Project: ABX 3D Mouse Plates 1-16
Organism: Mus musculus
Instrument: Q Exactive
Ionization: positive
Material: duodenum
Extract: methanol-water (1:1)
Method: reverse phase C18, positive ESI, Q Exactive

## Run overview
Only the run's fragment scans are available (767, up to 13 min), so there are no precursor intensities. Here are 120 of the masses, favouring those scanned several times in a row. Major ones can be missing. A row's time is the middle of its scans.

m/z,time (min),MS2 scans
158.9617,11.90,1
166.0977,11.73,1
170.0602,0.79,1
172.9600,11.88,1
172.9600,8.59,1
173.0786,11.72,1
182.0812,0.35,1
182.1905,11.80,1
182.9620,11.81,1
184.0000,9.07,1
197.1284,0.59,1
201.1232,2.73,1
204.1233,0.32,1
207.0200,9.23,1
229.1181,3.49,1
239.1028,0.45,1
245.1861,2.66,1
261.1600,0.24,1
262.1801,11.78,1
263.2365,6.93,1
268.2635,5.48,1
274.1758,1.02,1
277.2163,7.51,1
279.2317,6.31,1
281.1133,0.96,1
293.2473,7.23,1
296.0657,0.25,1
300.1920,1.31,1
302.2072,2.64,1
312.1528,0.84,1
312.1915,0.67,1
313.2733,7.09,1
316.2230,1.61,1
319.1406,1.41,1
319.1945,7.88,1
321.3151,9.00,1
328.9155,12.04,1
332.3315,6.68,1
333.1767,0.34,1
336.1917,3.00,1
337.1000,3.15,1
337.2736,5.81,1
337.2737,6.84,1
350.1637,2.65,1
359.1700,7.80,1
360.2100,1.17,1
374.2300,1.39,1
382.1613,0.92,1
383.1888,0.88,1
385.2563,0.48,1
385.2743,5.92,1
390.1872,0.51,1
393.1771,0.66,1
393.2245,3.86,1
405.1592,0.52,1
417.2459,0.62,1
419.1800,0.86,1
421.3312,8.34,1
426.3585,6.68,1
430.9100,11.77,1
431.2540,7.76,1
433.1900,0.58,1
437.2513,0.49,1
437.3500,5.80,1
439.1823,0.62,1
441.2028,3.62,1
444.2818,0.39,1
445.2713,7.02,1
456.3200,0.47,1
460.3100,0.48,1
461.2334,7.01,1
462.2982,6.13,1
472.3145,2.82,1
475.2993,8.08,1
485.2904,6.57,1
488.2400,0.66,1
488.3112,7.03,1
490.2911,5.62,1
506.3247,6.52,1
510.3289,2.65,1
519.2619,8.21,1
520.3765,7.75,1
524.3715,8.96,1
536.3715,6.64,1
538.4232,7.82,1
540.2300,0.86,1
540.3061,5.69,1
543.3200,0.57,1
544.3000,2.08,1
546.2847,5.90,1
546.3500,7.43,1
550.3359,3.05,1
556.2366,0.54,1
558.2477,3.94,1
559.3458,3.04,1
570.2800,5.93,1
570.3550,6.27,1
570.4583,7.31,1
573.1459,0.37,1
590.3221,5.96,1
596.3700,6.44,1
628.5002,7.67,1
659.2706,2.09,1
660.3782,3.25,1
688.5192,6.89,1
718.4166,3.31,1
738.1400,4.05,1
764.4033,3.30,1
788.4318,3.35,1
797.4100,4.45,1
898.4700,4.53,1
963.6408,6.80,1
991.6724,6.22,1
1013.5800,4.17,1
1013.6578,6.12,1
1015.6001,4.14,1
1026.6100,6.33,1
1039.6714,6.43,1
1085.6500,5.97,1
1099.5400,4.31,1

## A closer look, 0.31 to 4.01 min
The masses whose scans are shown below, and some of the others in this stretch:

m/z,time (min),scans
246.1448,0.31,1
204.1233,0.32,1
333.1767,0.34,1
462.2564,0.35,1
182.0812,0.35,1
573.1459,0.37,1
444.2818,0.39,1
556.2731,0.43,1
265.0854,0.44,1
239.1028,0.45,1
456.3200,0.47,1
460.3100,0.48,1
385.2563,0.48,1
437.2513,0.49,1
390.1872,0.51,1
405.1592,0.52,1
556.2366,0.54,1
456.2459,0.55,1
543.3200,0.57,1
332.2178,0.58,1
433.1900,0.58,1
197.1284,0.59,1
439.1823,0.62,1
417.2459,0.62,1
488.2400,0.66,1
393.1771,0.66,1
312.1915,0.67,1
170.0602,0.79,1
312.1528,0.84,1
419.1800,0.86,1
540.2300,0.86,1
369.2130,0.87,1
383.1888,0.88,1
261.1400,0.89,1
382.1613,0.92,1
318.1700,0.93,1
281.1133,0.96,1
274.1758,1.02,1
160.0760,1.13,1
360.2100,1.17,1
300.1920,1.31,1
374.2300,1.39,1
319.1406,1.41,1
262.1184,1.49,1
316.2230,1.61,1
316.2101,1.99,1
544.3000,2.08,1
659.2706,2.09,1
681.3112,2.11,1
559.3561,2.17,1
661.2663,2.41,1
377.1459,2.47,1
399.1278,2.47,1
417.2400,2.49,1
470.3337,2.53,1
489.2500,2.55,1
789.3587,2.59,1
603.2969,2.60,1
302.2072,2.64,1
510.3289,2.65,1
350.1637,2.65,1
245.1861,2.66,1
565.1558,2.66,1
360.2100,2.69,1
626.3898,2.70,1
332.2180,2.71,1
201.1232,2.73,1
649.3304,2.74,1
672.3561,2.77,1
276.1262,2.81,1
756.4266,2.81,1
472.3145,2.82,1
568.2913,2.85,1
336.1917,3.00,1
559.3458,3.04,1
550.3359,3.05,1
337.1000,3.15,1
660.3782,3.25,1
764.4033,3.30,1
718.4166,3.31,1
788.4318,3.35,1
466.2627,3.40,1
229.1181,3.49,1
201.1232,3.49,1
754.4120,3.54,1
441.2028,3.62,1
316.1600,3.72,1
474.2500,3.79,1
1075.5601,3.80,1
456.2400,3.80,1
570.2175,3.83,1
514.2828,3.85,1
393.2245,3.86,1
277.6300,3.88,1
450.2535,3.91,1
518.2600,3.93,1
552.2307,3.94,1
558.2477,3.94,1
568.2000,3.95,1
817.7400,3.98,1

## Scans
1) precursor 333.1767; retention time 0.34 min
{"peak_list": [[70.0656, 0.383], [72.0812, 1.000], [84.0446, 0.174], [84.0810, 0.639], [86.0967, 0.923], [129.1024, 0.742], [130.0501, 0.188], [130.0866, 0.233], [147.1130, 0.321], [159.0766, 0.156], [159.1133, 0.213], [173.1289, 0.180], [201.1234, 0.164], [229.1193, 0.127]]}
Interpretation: Best ion formula, uncertain: C13H25N4O6+.
Fragment ions: m/z 229.1193 C10H17N2O4+; m/z 201.1234 C9H17N2O3+; m/z 173.1289 C8H17N2O2+; m/z 159.1133 C7H15N2O2+; m/z 159.0766 C6H11N2O3+; m/z 147.1130 C6H15N2O2+; m/z 130.0866 C6H12NO2+; m/z 130.0501 C5H8NO3+; m/z 129.1024 C6H13N2O+; m/z 86.0967 C5H12N+; m/z 84.0810 C5H10N+; m/z 84.0446 C4H6NO+; m/z 72.0812 C4H10N+; m/z 70.0656 C4H8N+

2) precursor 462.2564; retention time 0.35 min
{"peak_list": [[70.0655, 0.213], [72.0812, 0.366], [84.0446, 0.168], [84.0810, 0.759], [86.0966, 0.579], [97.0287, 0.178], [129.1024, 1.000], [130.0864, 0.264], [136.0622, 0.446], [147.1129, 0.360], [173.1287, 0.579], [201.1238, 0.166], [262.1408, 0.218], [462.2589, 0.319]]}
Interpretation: Ion C19H36N5O8+, likely [M+H]+ of C19H35N5O8; structure open. Class: Polypeptides.
Chance of each structure for C19H35N5O8 [M+H]+: CC(C)CC(NC(=O)C(N)CO)C(=O)NC(CC(=O)O)C(=O)NC(CCCCN)C(=O)O (in silico) (0.08); CCC(C)C(NC(=O)C(N)CO)C(=O)NC(CC(=O)O)C(=O)NC(CCCCN)C(=O)O (in silico) (0.05); other (0.87)
Fragment ions: m/z 462.2589 C19H36N5O8+ precursor; m/z 262.1408 C10H20N3O5+; m/z 201.1238 C9H17N2O3+; m/z 173.1287 C8H17N2O2+; m/z 147.1129 C6H15N2O2+; m/z 136.0622 C5H6N5+; m/z 130.0864 C6H12NO2+; m/z 129.1024 C6H13N2O+; m/z 97.0287 C5H5O2+; m/z 86.0966 C5H12N+; m/z 84.0810 C5H10N+; m/z 84.0446 C4H6NO+; m/z 72.0812 C4H10N+; m/z 70.0655 C4H8N+

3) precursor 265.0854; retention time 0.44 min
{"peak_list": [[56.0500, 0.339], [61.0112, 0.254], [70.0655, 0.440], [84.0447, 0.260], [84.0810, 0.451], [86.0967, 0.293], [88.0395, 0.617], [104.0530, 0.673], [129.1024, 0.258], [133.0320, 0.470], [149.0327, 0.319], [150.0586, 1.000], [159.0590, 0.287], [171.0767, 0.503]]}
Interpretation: Ion C9H17N2O5S+, likely [M+H]+ of C9H16N2O5S; structure open. Class: Carboxylic acids and derivatives.
Chance of each structure for C9H16N2O5S [M+H]+: Asp-Met, CSCCC(NC(=O)C(N)CC(=O)O)C(=O)O (0.47); other (0.53)
Fragment ions: m/z 171.0767 C7H11N2O3+ (loss of C2H6O2S); m/z 159.0590 C6H11N2OS+; m/z 150.0586 C5H12NO2S+; m/z 133.0320 C5H9O2S+; m/z 129.1024 C6H13N2O+; m/z 104.0530 C4H10NS+; m/z 88.0395 C3H6NO2+; m/z 86.0967 C5H12N+; m/z 84.0810 C5H10N+; m/z 84.0447 C4H6NO+; m/z 70.0655 C4H8N+; m/z 61.0112 C2H5S+; m/z 56.0500 C3H6N+

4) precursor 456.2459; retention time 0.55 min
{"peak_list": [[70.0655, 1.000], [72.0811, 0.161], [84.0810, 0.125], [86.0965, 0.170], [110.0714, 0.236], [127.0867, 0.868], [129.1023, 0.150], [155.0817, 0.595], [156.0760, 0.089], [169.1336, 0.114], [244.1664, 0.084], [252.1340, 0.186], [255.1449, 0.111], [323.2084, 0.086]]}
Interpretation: Ion C20H34N5O7+, likely [M+H]+ of C20H33N5O7; structure open. Class: Polypeptides.
Chance of each structure for C20H33N5O7 [M+H]+: CC(C)C(NC(=O)C1CCCN1C(=O)C1CCCN1C(=O)CN)C(=O)NC(CO)C(=O)O (in silico) (0.22); other (0.78)
Fragment ions: m/z 323.2084 C16H27N4O3+; m/z 252.1340 C12H18N3O3+; m/z 244.1664 C11H22N3O3+; m/z 169.1336 C9H17N2O+; m/z 156.0760 C6H10N3O2+; m/z 155.0817 C7H11N2O2+; m/z 129.1023 C6H13N2O+; m/z 127.0867 C6H11N2O+; m/z 110.0714 C5H8N3+; m/z 86.0965 C5H12N+; m/z 84.0810 C5H10N+; m/z 72.0811 C4H10N+; m/z 70.0655 C4H8N+

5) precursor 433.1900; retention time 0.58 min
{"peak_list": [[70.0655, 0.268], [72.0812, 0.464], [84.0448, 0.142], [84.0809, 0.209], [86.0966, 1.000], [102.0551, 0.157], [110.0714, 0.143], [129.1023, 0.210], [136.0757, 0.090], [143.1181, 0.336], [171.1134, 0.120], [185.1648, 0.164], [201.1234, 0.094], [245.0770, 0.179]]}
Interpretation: Candidate ion formulas, none certain: C21H29N4O4S+, score 0.25. By mass alone: 171.1134 C8H15N2O2+, 143.1181 C7H15N2O+, 136.0757 C8H10NO+, 129.1023 C6H13N2O+, 110.0714 C5H8N3+, 102.0551 C4H8NO2+, 86.0966 C5H12N+, 84.0809 C5H10N+, 84.0448 C4H6NO+, 72.0812 C4H10N+, 70.0655 C4H8N+. Possible markers: 86.0966 (leucine or isoleucine immonium), 84.0809 (lysine or pipecolate immonium), 70.0655 (proline immonium).

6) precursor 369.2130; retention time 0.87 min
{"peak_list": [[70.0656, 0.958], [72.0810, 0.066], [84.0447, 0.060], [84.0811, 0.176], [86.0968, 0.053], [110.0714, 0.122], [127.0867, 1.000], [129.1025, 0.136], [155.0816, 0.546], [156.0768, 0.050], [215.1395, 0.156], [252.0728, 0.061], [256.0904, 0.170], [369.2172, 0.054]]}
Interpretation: Ion C17H29N4O5+, likely [M+H]+ of C17H28N4O5; structure open. Class: Polypeptides.
Chance of each structure for C17H28N4O5 [M+H]+: CC(C)C(NC(=O)C1CCCN1C(=O)C1CCCN1C(=O)CN)C(=O)O (in silico) (0.22); other (0.78)
Fragment ions: m/z 369.2172 C17H29N4O5+ precursor; m/z 215.1395 C10H19N2O3+; m/z 156.0768 C6H10N3O2+; m/z 155.0816 C7H11N2O2+; m/z 129.1025 C6H13N2O+; m/z 127.0867 C6H11N2O+; m/z 110.0714 C5H8N3+; m/z 86.0968 C5H12N+; m/z 84.0811 C5H10N+; m/z 84.0447 C4H6NO+; m/z 72.0810 C4H10N+; m/z 70.0656 C4H8N+

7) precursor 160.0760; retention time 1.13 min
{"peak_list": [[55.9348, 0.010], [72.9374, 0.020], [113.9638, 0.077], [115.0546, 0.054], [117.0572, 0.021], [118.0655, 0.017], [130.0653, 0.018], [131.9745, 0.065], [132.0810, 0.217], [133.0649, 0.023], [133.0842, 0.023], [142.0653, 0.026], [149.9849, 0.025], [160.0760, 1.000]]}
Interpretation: Composition C10H10NO+; not identified further.
Fragment ions: m/z 160.0760 C10H10NO+ precursor; m/z 142.0653 C10H8N+ (loss of H2O); m/z 133.0649 C9H9O+ (loss of HCN); m/z 132.0810 C9H10N+ (loss of CO); m/z 130.0653 C9H8N+ (loss of CH2O); m/z 118.0655 C8H8N+ (loss of C2H2O); m/z 115.0546 C9H7+ (loss of CH3NO)

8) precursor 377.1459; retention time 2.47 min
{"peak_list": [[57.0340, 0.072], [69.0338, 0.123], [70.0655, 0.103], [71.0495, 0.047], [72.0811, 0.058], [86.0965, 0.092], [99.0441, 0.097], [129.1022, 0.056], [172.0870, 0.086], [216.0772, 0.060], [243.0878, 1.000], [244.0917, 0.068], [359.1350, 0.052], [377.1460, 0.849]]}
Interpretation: Neutral formula C17H20N4O6 ([M+H]+); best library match Riboflavin, SMILES Cc1cc2nc3c(=O)[nH]c(=O)nc-3n(CC(O)C(O)C(O)CO)c2cc1C. Compound class: Pteridines and derivatives.
Fragment ions: m/z 377.1460 C17H21N4O6+ precursor; m/z 359.1350 C17H19N4O5+ (loss of H2O); m/z 243.0878 C12H11N4O2+ (*n1c2nc(=O)[nH]c(=O)c-2nc2cc(C)c(C)cc21); m/z 216.0772 C11H10N3O2+; m/z 172.0870 C10H10N3+; m/z 99.0441 C5H7O2+; m/z 71.0495 C4H7O+; m/z 69.0338 C4H5O+; m/z 57.0340 C3H5O+

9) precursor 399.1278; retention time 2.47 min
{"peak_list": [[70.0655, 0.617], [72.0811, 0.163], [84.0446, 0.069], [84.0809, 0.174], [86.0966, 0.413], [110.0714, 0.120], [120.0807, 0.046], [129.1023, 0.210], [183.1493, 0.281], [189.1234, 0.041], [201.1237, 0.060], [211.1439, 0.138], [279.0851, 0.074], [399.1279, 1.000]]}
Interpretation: Appears at about the same time as scan 8, and together they fit one molecule, C17H20N4O6, as [M+H]+ there and [M+Na]+ here. [M+Na]+ of C17H20N4O6, probably Riboflavin, Cc1cc2nc3c(=O)[nH]c(=O)nc-3n(CC(O)C(O)C(O)CO)c2cc1C.
Chance of each structure for C17H20N4O6 [M+Na]+: Riboflavin, Cc1cc2nc3c(=O)[nH]c(=O)nc-3n(CC(O)C(O)C(O)CO)c2cc1C (0.76); other (0.24)
Fragment ions: m/z 399.1279 C17H20N4NaO6+ precursor; m/z 201.1237 C9H17N2O3+; m/z 129.1023 C6H13N2O+; m/z 120.0807 C8H10N+; m/z 110.0714 C5H8N3+; m/z 86.0966 C5H12N+; m/z 84.0809 C5H10N+; m/z 84.0446 C4H6NO+; m/z 72.0811 C4H10N+; m/z 70.0655 C4H8N+

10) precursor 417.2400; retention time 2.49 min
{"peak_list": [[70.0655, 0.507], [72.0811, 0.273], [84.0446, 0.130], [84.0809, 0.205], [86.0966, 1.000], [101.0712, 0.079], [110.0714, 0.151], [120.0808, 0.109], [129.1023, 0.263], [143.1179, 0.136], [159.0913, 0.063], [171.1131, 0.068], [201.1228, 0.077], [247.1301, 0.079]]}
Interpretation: Candidate ion formulas, none certain: C23H33N2O5+, score 0.09. By mass alone: 171.1131 C8H15N2O2+, 159.0913 C10H11N2+, 143.1179 C7H15N2O+, 129.1023 C6H13N2O+, 120.0808 C8H10N+, 110.0714 C5H8N3+, 101.0712 C4H9N2O+, 86.0966 C5H12N+, 84.0809 C5H10N+, 84.0446 C4H6NO+, 72.0811 C4H10N+, 70.0655 C4H8N+. Possible markers: 110.0714 (histidine immonium), 86.0966 (leucine or isoleucine immonium), 84.0809 (lysine or pipecolate immonium).

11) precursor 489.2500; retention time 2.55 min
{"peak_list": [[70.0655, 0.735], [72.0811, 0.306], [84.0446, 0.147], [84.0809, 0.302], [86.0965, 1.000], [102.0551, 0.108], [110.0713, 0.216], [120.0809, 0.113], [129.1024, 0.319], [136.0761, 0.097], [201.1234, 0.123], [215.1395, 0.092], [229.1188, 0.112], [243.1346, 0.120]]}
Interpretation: Candidate ion formulas, none certain: C28H33N4O4+, score 0.22. By mass alone: 136.0761 C8H10NO+, 129.1024 C6H13N2O+, 120.0809 C8H10N+, 110.0713 C5H8N3+, 102.0551 C4H8NO2+, 86.0965 C5H12N+, 84.0809 C5H10N+, 84.0446 C4H6NO+, 72.0811 C4H10N+, 70.0655 C4H8N+. Possible markers: 110.0713 (histidine immonium), 86.0965 (leucine or isoleucine immonium), 84.0809 (lysine or pipecolate immonium).

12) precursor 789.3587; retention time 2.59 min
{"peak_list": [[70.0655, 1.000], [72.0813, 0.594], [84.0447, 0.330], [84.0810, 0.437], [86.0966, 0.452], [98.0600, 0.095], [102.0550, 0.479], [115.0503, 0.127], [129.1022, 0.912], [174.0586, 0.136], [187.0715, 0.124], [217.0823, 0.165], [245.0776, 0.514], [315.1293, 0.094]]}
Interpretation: Best ion formula, uncertain: C32H53N8O15+. A better scan would help confirm this.
Fragment ions: m/z 217.0823 C8H13N2O5+; m/z 187.0715 C7H11N2O4+; m/z 129.1022 C6H13N2O+; m/z 115.0503 C4H7N2O2+; m/z 102.0550 C4H8NO2+; m/z 98.0600 C5H8NO+; m/z 86.0966 C5H12N+; m/z 84.0810 C5H10N+; m/z 84.0447 C4H6NO+; m/z 72.0813 C4H10N+; m/z 70.0655 C4H8N+

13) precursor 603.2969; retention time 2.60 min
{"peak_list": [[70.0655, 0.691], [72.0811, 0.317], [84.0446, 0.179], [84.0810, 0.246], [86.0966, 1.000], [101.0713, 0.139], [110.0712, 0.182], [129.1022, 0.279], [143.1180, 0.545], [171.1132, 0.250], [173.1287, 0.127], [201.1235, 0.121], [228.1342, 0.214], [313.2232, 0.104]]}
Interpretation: Best ion formula, uncertain: C25H43N6O11+.
Fragment ions: m/z 313.2232 C15H29N4O3+; m/z 228.1342 C10H18N3O3+; m/z 201.1235 C9H17N2O3+; m/z 173.1287 C8H17N2O2+; m/z 171.1132 C8H15N2O2+; m/z 143.1180 C7H15N2O+; m/z 129.1022 C6H13N2O+; m/z 110.0712 C5H8N3+; m/z 101.0713 C4H9N2O+; m/z 86.0966 C5H12N+; m/z 84.0810 C5H10N+; m/z 84.0446 C4H6NO+; m/z 72.0811 C4H10N+; m/z 70.0655 C4H8N+

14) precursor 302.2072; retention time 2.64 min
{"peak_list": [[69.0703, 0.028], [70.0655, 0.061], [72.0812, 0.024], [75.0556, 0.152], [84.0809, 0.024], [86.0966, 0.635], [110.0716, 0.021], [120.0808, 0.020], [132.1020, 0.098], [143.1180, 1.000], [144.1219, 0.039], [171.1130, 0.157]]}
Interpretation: Ion C14H28N3O4+, likely [M+H]+ of C14H27N3O4; structure open.
Chance of each structure for C14H27N3O4 [M+H]+: Gly-Ile-Ile, CCC(C)C(NC(=O)C(NC(=O)CN)C(C)CC)C(=O)O (0.17); Gly-Leu-Ile, CCC(C)C(NC(=O)C(CC(C)C)NC(=O)CN)C(=O)O (0.05); Gly-Ile-Leu, CCC(C)C(NC(=O)CN)C(=O)NC(CC(C)C)C(=O)O (0.04); other (0.74)
Fragment ions: m/z 171.1130 C8H15N2O2+; m/z 143.1180 C7H15N2O+; m/z 132.1020 C6H14NO2+; m/z 86.0966 C5H12N+; m/z 75.0556 C2H7N2O+; m/z 70.0655 C4H8N+

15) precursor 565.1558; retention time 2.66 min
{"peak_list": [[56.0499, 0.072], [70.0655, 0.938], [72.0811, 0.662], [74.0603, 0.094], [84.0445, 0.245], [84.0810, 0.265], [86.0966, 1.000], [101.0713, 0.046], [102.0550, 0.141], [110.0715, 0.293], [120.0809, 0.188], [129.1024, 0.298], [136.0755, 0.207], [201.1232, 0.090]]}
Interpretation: By mass alone: 136.0755 C8H10NO+, 129.1024 C6H13N2O+, 120.0809 C8H10N+, 110.0715 C5H8N3+, 102.0550 C4H8NO2+, 86.0966 C5H12N+, 84.0810 C5H10N+, 84.0445 C4H6NO+, 74.0603 C3H8NO+, 72.0811 C4H10N+, 70.0655 C4H8N+, 56.0499 C3H6N+. Possible markers: 136.0755 (tyrosine immonium), 120.0809 (phenylalanine immonium), 110.0715 (histidine immonium).

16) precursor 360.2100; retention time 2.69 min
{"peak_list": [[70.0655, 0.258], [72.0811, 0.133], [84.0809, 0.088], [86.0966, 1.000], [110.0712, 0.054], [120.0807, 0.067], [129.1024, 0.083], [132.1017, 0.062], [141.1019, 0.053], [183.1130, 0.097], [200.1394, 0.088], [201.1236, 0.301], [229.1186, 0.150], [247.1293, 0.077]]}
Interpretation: By mass alone: 129.1024 C6H13N2O+, 120.0807 C8H10N+, 110.0712 C5H8N3+, 86.0966 C5H12N+, 84.0809 C5H10N+, 72.0811 C4H10N+, 70.0655 C4H8N+. Possible markers: 86.0966 (leucine or isoleucine immonium), 70.0655 (proline immonium).

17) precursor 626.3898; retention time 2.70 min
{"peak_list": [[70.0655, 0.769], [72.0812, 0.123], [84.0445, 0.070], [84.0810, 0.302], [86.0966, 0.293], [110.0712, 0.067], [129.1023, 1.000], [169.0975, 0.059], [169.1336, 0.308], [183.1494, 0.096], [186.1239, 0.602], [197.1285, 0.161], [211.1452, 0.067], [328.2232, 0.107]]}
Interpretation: Best ion formula, uncertain: C29H52N7O8+.
Fragment ions: m/z 328.2232 C16H30N3O4+; m/z 211.1452 C11H19N2O2+; m/z 197.1285 C10H17N2O2+; m/z 186.1239 C8H16N3O2+; m/z 183.1494 C10H19N2O+; m/z 169.1336 C9H17N2O+; m/z 169.0975 C8H13N2O2+; m/z 129.1023 C6H13N2O+; m/z 110.0712 C5H8N3+; m/z 86.0966 C5H12N+; m/z 84.0810 C5H10N+; m/z 84.0445 C4H6NO+; m/z 72.0812 C4H10N+; m/z 70.0655 C4H8N+

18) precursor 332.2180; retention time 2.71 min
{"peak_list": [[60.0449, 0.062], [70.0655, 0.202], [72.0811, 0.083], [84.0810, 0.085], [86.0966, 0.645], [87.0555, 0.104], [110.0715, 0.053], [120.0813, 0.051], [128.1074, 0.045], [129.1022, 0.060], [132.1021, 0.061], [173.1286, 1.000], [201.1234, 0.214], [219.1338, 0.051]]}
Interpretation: Ion C15H30N3O5+, likely [M+H]+ of C15H29N3O5; structure open. Class: Carboxylic acids and derivatives.
Chance of each structure for C15H29N3O5 [M+H]+: Ser-Ile-Ile, CCC(C)C(NC(=O)C(NC(=O)C(N)CO)C(C)CC)C(=O)O (0.16); Ser-Ile-Leu, CCC(C)C(NC(=O)C(N)CO)C(=O)NC(CC(C)C)C(=O)O (0.10); Ser-Leu-Leu, CC(C)CC(NC(=O)C(CC(C)C)NC(=O)C(N)CO)C(=O)O (0.04); Ser-Leu-Ile, CCC(C)C(NC(=O)C(CC(C)C)NC(=O)C(N)CO)C(=O)O (0.04); other (0.66)
Fragment ions: m/z 219.1338 C9H19N2O4+; m/z 201.1234 C9H17N2O3+; m/z 173.1286 C8H17N2O2+; m/z 132.1021 C6H14NO2+; m/z 129.1022 C6H13N2O+; m/z 128.1074 C7H14NO+; m/z 120.0813 C8H10N+; m/z 110.0715 C5H8N3+; m/z 87.0555 C3H7N2O+; m/z 86.0966 C5H12N+; m/z 84.0810 C5H10N+; m/z 72.0811 C4H10N+; m/z 70.0655 C4H8N+; m/z 60.0449 C2H6NO+

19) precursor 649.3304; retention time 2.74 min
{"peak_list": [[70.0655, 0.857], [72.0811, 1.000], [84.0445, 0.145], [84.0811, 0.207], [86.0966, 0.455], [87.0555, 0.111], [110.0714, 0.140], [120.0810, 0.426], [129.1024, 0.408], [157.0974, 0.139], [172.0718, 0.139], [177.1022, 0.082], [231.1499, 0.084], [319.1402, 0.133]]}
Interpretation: Best ion formula, uncertain: C29H45N8O9+.
Fragment ions: m/z 231.1499 C14H19N2O+; m/z 177.1022 C10H13N2O+; m/z 172.0718 C6H10N3O3+; m/z 157.0974 C7H13N2O2+; m/z 129.1024 C6H13N2O+; m/z 120.0810 C8H10N+; m/z 110.0714 C5H8N3+; m/z 87.0555 C3H7N2O+; m/z 86.0966 C5H12N+; m/z 84.0811 C5H10N+; m/z 84.0445 C4H6NO+; m/z 72.0811 C4H10N+; m/z 70.0655 C4H8N+

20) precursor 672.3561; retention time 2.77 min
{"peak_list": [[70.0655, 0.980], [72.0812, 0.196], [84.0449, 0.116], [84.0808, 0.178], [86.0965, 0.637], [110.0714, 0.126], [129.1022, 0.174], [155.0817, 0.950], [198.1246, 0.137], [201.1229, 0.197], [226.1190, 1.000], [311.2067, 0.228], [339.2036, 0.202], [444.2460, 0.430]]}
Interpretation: Best ion formula, uncertain: C29H50N7O11+.
Fragment ions: m/z 339.2036 C16H27N4O4+; m/z 311.2067 C14H31O7+; m/z 226.1190 C10H16N3O3+; m/z 201.1229 C9H17N2O3+; m/z 198.1246 C9H16N3O2+; m/z 155.0817 C7H11N2O2+; m/z 129.1022 C6H13N2O+; m/z 110.0714 C5H8N3+; m/z 86.0965 C5H12N+; m/z 84.0808 C5H10N+; m/z 84.0449 C4H6NO+; m/z 72.0812 C4H10N+; m/z 70.0655 C4H8N+

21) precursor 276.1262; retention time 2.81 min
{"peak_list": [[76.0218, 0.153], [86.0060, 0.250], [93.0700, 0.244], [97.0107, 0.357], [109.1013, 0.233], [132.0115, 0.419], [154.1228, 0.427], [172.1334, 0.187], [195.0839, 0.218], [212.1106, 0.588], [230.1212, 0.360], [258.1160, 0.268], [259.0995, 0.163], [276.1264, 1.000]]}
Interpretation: Tentatively 2-(7-carboxyheptyl)-1,3-thiazolidine-4-carboxylic acid, O=C(O)CCCCCCCC1NC(C(=O)O)CS1 (C12H21NO4S, [M+H]+). Class: Carboxylic acids and derivatives.
Chance of each structure for C12H21NO4S [M+H]+: 2-(7-carboxyheptyl)-1,3-thiazolidine-4-carboxylic acid, O=C(O)CCCCCCCC1NC(C(=O)O)CS1 (0.68); other (0.32)
Fragment ions: m/z 276.1264 C12H22NO4S+ precursor; m/z 259.0995 C12H19O4S+ (loss of NH3); m/z 258.1160 C12H20NO3S+ (loss of H2O); m/z 230.1212 C11H20NO2S+ (loss of CH2O2); m/z 212.1106 C11H18NOS+ (loss of CH2O2 + H2O); m/z 195.0839 C11H15OS+; m/z 172.1334 C9H18NO2+; m/z 154.1228 C9H16NO+; m/z 132.0115 C4H6NO2S+; m/z 109.1013 C8H13+; m/z 97.0107 C5H5S+; m/z 93.0700 C7H9+; m/z 86.0060 C3H4NS+; m/z 76.0218 C2H6NS+

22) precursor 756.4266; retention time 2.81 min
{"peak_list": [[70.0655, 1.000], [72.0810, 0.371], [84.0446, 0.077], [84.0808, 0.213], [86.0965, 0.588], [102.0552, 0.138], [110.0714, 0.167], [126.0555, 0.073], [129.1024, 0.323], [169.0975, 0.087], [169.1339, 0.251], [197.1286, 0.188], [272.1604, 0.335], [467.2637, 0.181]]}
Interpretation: By mass alone: 169.1339 C9H17N2O+, 169.0975 C8H13N2O2+, 129.1024 C6H13N2O+, 126.0555 C6H8NO2+, 110.0714 C5H8N3+, 102.0552 C4H8NO2+, 86.0965 C5H12N+, 84.0808 C5H10N+, 84.0446 C4H6NO+, 72.0810 C4H10N+, 70.0655 C4H8N+. Possible markers: 110.0714 (histidine immonium), 86.0965 (leucine or isoleucine immonium), 84.0808 (lysine or pipecolate immonium).

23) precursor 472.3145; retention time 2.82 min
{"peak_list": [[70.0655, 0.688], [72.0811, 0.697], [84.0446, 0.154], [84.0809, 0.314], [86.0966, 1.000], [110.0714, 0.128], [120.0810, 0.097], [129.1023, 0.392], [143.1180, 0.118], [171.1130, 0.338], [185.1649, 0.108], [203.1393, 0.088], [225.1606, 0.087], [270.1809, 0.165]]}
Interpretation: Ion C22H42N5O6+, likely [M+H]+ of C22H41N5O6; structure open. A better scan would help confirm this.
Fragment ions: m/z 270.1809 C13H24N3O3+; m/z 225.1606 C12H21N2O2+; m/z 203.1393 C9H19N2O3+; m/z 185.1649 C10H21N2O+; m/z 171.1130 C8H15N2O2+; m/z 143.1180 C7H15N2O+; m/z 129.1023 C6H13N2O+; m/z 120.0810 C8H10N+; m/z 110.0714 C5H8N3+; m/z 86.0966 C5H12N+; m/z 84.0809 C5H10N+; m/z 84.0446 C4H6NO+; m/z 72.0811 C4H10N+; m/z 70.0655 C4H8N+

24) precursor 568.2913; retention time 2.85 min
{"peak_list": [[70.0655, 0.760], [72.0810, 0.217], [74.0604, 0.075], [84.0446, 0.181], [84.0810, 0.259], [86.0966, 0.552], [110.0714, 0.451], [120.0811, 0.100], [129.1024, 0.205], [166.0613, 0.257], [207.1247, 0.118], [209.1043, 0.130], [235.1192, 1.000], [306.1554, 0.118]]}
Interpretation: Best ion formula, uncertain: C25H42N7O6S+.
Chance of each structure for C25H41N7O6S [M+H]+: CCC(C)C(NC(=O)C(C)NC(=O)C(Cc1cnc[nH]1)NC(=O)C1CCCN1)C(=O)NC(CCSC)C(=O)O (in silico) (0.09); CSCCC(NC(=O)C(CC(C)C)NC(=O)C(C)NC(=O)C(Cc1cnc[nH]1)NC(=O)C1CCCN1)C(=O)O (in silico) (0.03); other (0.88)
Fragment ions: m/z 306.1554 C14H20N5O3+; m/z 235.1192 C11H15N4O2+; m/z 209.1043 C9H13N4O2+; m/z 207.1247 C10H15N4O+; m/z 166.0613 C7H8N3O2+; m/z 129.1024 C6H13N2O+; m/z 120.0811 C8H10N+; m/z 110.0714 C5H8N3+; m/z 86.0966 C5H12N+; m/z 84.0810 C5H10N+; m/z 84.0446 C4H6NO+; m/z 74.0604 C3H8NO+; m/z 72.0810 C4H10N+; m/z 70.0655 C4H8N+

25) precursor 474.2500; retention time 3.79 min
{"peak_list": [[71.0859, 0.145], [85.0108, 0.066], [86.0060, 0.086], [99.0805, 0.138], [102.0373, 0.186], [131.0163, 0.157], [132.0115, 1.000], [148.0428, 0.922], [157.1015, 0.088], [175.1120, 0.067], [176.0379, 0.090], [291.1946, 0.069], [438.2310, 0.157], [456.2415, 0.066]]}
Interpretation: Ion C23H40NO7S+, likely [M+H]+ of C23H39NO7S; structure open. Class: Carboxylic acids and derivatives.
Fragment ions: m/z 456.2415 C23H38NO6S+ (loss of H2O); m/z 438.2310 C23H36NO5S+ (loss of 2 H2O); m/z 176.0379 C6H10NO3S+; m/z 175.1120 C12H15O+; m/z 157.1015 C12H13+; m/z 148.0428 C5H10NO2S+; m/z 132.0115 C4H6NO2S+; m/z 131.0163 C5H7O2S+; m/z 102.0373 C4H8NS+; m/z 99.0805 C6H11O+; m/z 86.0060 C3H4NS+; m/z 85.0108 C4H5S+; m/z 71.0859 C5H11+

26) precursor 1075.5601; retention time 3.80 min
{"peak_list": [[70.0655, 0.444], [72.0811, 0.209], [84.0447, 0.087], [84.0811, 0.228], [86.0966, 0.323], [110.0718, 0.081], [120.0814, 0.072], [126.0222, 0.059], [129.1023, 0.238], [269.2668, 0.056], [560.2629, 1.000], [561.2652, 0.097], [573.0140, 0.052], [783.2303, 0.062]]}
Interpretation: By mass alone: 129.1023 C6H13N2O+, 120.0814 C8H10N+, 110.0718 C5H8N3+, 86.0966 C5H12N+, 84.0811 C5H10N+, 84.0447 C4H6NO+, 72.0811 C4H10N+, 70.0655 C4H8N+. Possible markers: 86.0966 (leucine or isoleucine immonium), 84.0811 (lysine or pipecolate immonium), 70.0655 (proline immonium).

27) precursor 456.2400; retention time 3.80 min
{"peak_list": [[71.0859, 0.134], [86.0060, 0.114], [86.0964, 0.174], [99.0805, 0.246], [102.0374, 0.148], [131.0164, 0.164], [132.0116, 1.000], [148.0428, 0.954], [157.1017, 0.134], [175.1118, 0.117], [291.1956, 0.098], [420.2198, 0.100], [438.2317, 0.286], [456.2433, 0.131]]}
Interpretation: Appears at about the same time as scan 25, and the two masses fit one molecule, C23H39NO7S, as [M+H]+ there and [M+H-H2O]+ here. So this ion is probably C23H38NO6S+.
Fragment ions: m/z 456.2433 C23H38NO6S+ precursor; m/z 438.2317 C23H36NO5S+ (loss of H2O); m/z 420.2198 C23H34NO4S+ (loss of 2 H2O); m/z 291.1956 C18H27O3+; m/z 175.1118 C12H15O+; m/z 157.1017 C12H13+; m/z 148.0428 C5H10NO2S+; m/z 132.0116 C4H6NO2S+; m/z 131.0164 C5H7O2S+; m/z 102.0374 C4H8NS+; m/z 99.0805 C6H11O+; m/z 86.0964 C5H12N+; m/z 86.0060 C3H4NS+; m/z 71.0859 C5H11+

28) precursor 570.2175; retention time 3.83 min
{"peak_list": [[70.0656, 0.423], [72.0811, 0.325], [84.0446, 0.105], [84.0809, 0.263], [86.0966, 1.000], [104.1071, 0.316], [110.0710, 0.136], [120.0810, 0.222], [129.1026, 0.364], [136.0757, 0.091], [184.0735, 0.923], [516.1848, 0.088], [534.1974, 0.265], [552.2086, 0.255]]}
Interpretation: Candidate ion formulas, none certain: C25H33N5NaO9+, score 0.18. Mass differences fit H2O to 552.2086, 2 H2O to 534.1974. By mass alone: 136.0757 C8H10NO+, 129.1026 C6H13N2O+, 120.0810 C8H10N+, 110.0710 C5H8N3+, 104.1071 C5H14NO+, 86.0966 C5H12N+, 84.0809 C5H10N+, 84.0446 C4H6NO+, 72.0811 C4H10N+, 70.0656 C4H8N+. Possible markers: 120.0810 (phenylalanine immonium), 104.1071 (choline), 84.0809 (lysine or pipecolate immonium).

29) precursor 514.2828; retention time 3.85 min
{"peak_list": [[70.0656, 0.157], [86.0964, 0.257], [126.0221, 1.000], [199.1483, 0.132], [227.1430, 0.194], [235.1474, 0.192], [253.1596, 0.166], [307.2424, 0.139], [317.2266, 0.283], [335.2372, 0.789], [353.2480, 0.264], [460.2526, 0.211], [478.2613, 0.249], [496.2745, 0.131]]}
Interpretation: Tentatively 7-oxo-taurodeoxycholate, CC(CCC(=O)NCCS(=O)(=O)O)C1CCC2C3C(=O)CC4CC(O)CCC4(C)C3CC(O)C12C (C26H43NO7S, [M+H]+). Class: Steroids and steroid derivatives.
Chance of each structure for C26H43NO7S [M+H]+: 7-oxo-taurodeoxycholate, CC(CCC(=O)NCCS(=O)(=O)O)C1CCC2C3C(=O)CC4CC(O)CCC4(C)C3CC(O)C12C (0.53); other (0.47)
Fragment ions: m/z 496.2745 C26H42NO6S+ (loss of H2O); m/z 478.2613 C26H40NO5S+ (loss of 2 H2O); m/z 460.2526 C26H38NO4S+ (loss of 3 H2O); m/z 353.2480 C24H33O2+; m/z 335.2372 C24H31O+; m/z 317.2266 C24H29+; m/z 307.2424 C23H31+; m/z 253.1596 C18H21O+; m/z 227.1430 C16H19O+; m/z 199.1483 C15H19+; m/z 126.0221 C2H8NO3S+; m/z 86.0964 C5H12N+; m/z 70.0656 C4H8N+

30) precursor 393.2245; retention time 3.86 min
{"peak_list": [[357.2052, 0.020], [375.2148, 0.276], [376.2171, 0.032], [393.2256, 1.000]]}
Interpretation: Tentatively 6-keto-PGF1a, CCCCCC(O)C=CC1C(O)CC(O)C1CC(=O)CCCCC(=O)O (C20H34O6, [M+Na]+). Class: Fatty Acyls.
Chance of each structure for C20H34O6 [M+Na]+: 6-keto-PGF1a, CCCCCC(O)C=CC1C(O)CC(O)C1CC(=O)CCCCC(=O)O (0.65); TXB2, CCCCCC(O)C=CC1OC(O)CC(O)C1CC=CCCCC(=O)O (0.12); 19R-Hydroxy-PGE1, CC(O)CCCC(O)C=CC1C(O)CC(=O)C1CCCCCCC(=O)O (0.06); other (0.17)
Fragment ions: m/z 393.2256 C20H34NaO6+ precursor; m/z 375.2148 C20H32NaO5+ (loss of H2O)

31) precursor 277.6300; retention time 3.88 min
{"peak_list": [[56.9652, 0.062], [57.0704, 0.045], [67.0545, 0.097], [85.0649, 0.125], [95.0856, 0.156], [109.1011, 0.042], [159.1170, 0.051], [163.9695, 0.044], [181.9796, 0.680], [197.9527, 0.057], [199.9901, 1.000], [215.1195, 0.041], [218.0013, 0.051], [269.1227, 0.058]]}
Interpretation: By mass alone: 67.0545 C5H7+.

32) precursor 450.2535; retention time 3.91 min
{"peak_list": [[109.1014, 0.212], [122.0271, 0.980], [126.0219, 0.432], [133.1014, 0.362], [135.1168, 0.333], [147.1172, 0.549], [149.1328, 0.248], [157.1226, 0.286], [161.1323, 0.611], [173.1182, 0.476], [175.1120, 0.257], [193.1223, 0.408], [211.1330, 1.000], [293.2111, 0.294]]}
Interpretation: Ion C21H40NO7S+, likely [M+H]+ of C21H39NO7S; structure open. A better scan would help confirm this.
Fragment ions: m/z 293.2111 C18H29O3+; m/z 211.1330 C12H19O3+; m/z 193.1223 C12H17O2+; m/z 175.1120 C12H15O+; m/z 173.1182 C9H17O3+; m/z 161.1323 C12H17+; m/z 157.1226 C9H17O2+; m/z 149.1328 C11H17+; m/z 147.1172 C11H15+; m/z 135.1168 C10H15+; m/z 133.1014 C10H13+; m/z 126.0219 C2H8NO3S+; m/z 122.0271 C3H8NO2S+; m/z 109.1014 C8H13+

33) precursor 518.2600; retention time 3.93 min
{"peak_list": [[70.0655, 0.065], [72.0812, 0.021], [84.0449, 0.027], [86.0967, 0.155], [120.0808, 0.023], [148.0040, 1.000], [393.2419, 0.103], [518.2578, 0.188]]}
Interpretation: By mass alone: 86.0967 C5H12N+, 70.0655 C4H8N+. Possible markers: 86.0967 (leucine or isoleucine immonium).

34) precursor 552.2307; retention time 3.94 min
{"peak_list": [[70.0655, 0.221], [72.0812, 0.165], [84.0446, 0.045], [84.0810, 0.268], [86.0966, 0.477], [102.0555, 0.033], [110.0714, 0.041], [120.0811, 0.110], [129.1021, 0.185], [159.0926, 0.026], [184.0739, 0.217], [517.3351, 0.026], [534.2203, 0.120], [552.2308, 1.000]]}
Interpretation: Candidate ion formulas, none certain: C27H35N3NaO8+, score 0.22; C24H34N5O10+, score 0.13. Mass differences fit H2O to 534.2203. By mass alone: 159.0926 C10H11N2+, 120.0811 C8H10N+, 110.0714 C5H8N3+, 102.0555 C4H8NO2+, 86.0966 C5H12N+, 84.0810 C5H10N+, 84.0446 C4H6NO+, 72.0812 C4H10N+, 70.0655 C4H8N+. Possible markers: 120.0811 (phenylalanine immonium), 84.0810 (lysine or pipecolate immonium), 70.0655 (proline immonium).

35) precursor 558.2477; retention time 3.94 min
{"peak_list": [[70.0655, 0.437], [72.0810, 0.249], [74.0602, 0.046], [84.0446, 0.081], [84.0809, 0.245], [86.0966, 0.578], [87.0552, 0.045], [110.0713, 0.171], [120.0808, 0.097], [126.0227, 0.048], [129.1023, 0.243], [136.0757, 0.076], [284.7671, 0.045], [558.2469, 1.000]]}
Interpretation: By mass alone: 136.0757 C8H10NO+, 129.1023 C6H13N2O+, 120.0808 C8H10N+, 110.0713 C5H8N3+, 87.0552 C3H7N2O+, 86.0966 C5H12N+, 84.0809 C5H10N+, 84.0446 C4H6NO+, 74.0602 C3H8NO+, 72.0810 C4H10N+, 70.0655 C4H8N+. Possible markers: 120.0808 (phenylalanine immonium), 110.0713 (histidine immonium), 86.0966 (leucine or isoleucine immonium).

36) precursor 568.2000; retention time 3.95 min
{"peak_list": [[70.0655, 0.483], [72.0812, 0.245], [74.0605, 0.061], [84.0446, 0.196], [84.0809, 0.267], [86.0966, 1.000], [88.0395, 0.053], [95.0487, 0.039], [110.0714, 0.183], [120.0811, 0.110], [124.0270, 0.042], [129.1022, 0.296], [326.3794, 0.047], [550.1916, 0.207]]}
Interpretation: Candidate ion formulas, none certain: C33H31ClN3O4+, score 0.10. Mass differences fit H2O to 550.1916. By mass alone: 129.1022 C6H13N2O+, 120.0811 C8H10N+, 110.0714 C5H8N3+, 88.0395 C3H6NO2+, 86.0966 C5H12N+, 84.0809 C5H10N+, 84.0446 C4H6NO+, 74.0605 C3H8NO+, 72.0812 C4H10N+, 70.0655 C4H8N+. Possible markers: 110.0714 (histidine immonium), 86.0966 (leucine or isoleucine immonium), 84.0809 (lysine or pipecolate immonium).

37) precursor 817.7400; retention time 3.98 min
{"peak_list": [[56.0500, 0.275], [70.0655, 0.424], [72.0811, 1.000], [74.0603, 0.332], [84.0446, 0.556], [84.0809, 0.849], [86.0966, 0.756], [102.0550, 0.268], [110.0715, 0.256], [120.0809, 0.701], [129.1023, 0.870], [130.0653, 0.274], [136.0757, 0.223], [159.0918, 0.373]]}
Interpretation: By mass alone: 159.0918 C10H11N2+, 136.0757 C8H10NO+, 130.0653 C9H8N+, 129.1023 C6H13N2O+, 120.0809 C8H10N+, 110.0715 C5H8N3+, 102.0550 C4H8NO2+, 86.0966 C5H12N+, 84.0809 C5H10N+, 84.0446 C4H6NO+, 74.0603 C3H8NO+, 72.0811 C4H10N+, 70.0655 C4H8N+, 56.0500 C3H6N+. Possible markers: 159.0918 (tryptophan immonium), 136.0757 (tyrosine immonium), 130.0653 (indole methylene).

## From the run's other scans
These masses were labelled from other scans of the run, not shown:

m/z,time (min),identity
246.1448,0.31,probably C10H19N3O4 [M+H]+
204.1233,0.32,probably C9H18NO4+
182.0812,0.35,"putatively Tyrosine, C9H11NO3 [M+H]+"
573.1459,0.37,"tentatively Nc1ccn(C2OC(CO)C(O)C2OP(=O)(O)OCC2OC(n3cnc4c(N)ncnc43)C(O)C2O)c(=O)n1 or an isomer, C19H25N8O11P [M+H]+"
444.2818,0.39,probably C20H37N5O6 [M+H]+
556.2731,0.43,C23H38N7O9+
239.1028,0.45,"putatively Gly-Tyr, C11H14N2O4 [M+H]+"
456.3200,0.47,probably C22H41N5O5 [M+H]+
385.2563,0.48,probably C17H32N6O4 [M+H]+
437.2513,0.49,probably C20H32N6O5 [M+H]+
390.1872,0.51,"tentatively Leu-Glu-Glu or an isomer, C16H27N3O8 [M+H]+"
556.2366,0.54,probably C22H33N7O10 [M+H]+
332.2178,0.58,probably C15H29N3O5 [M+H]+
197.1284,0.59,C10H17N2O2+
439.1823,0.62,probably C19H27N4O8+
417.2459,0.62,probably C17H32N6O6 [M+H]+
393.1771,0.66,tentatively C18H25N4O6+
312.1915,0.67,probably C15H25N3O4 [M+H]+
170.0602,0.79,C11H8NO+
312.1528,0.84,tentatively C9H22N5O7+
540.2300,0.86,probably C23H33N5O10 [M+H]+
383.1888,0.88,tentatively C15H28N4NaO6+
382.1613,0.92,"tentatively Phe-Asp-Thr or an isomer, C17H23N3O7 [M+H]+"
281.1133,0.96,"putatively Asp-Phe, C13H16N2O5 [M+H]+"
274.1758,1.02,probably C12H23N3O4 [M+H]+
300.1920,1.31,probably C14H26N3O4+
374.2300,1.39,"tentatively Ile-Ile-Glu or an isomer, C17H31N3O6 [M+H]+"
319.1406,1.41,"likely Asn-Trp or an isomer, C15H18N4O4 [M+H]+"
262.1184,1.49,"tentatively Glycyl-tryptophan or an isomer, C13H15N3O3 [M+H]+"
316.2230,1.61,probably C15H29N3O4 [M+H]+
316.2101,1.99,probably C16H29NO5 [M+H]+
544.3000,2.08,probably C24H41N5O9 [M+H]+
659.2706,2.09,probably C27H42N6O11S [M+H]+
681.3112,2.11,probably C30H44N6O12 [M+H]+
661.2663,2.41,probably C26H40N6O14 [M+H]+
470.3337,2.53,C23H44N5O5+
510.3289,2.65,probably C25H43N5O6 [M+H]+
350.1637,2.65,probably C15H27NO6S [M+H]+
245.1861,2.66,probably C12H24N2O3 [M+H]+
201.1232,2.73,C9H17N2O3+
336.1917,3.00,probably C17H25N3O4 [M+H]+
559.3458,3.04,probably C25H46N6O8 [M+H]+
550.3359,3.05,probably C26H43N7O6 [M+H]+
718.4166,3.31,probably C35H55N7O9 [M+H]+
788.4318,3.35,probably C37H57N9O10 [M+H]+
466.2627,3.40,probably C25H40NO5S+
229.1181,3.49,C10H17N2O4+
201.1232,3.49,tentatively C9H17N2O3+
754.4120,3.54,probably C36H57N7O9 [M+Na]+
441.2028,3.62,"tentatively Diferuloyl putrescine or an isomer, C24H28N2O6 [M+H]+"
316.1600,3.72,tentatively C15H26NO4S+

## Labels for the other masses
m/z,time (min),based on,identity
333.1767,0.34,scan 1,tentatively C13H25N4O6+
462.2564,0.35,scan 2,probably C19H35N5O8 [M+H]+
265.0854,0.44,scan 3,probably C9H16N2O5S [M+H]+
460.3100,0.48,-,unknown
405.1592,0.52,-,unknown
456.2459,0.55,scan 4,probably C20H33N5O7 [M+H]+
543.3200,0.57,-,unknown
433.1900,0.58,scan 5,unknown
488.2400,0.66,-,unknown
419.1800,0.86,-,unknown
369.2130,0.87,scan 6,probably C17H28N4O5 [M+H]+
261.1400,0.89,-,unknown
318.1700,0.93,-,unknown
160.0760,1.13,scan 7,C10H10NO+
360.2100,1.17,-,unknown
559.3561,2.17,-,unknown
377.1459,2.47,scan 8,"putatively Riboflavin, C17H20N4O6 [M+H]+"
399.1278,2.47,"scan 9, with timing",probably [M+Na]+ of the molecule that gives 377.1459 (putatively Riboflavin)
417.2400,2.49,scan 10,unknown
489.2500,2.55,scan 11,unknown
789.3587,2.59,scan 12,tentatively C32H53N8O15+
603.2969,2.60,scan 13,tentatively C25H43N6O11+
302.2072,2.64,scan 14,probably C14H27N3O4 [M+H]+
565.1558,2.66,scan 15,unknown
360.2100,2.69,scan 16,unknown
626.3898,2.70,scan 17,tentatively C29H52N7O8+
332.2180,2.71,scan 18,probably C15H29N3O5 [M+H]+
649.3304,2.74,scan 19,tentatively C29H45N8O9+
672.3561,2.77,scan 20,tentatively C29H50N7O11+
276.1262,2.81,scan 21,"tentatively 2-(7-carboxyheptyl)-1,3-thiazolidine-4-carboxylic acid, C12H21NO4S [M+H]+"
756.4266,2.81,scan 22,unknown
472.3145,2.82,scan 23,probably C22H41N5O6 [M+H]+
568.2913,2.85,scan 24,tentatively C25H42N7O6S+
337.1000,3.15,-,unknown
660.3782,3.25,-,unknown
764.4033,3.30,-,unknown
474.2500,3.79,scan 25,probably C23H39NO7S [M+H]+
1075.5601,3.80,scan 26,unknown
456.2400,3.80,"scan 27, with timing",probably [M+H-H2O]+ of the molecule that gives 474.2500 (C23H39NO7S)
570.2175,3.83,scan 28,unknown
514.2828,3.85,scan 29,"tentatively 7-oxo-taurodeoxycholate, C26H43NO7S [M+H]+"
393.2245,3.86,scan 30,"tentatively 6-keto-PGF1a, C20H34O6 [M+Na]+"
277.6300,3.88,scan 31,unknown
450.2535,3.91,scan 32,probably C21H39NO7S [M+H]+
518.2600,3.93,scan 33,unknown
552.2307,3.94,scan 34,unknown
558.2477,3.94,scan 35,unknown
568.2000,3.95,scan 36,unknown
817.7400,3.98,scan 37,unknown

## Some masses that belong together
- At 2.47 min, 2 masses probably come from one molecule, putatively Riboflavin (C17H20N4O6): 377.1459 [M+H]+ and 399.1278 [M+Na]+.
- At 3.79 min, 2 masses probably come from one molecule, C23H39NO7S: 474.2500 [M+H]+ and 456.2400 [M+H-H2O]+.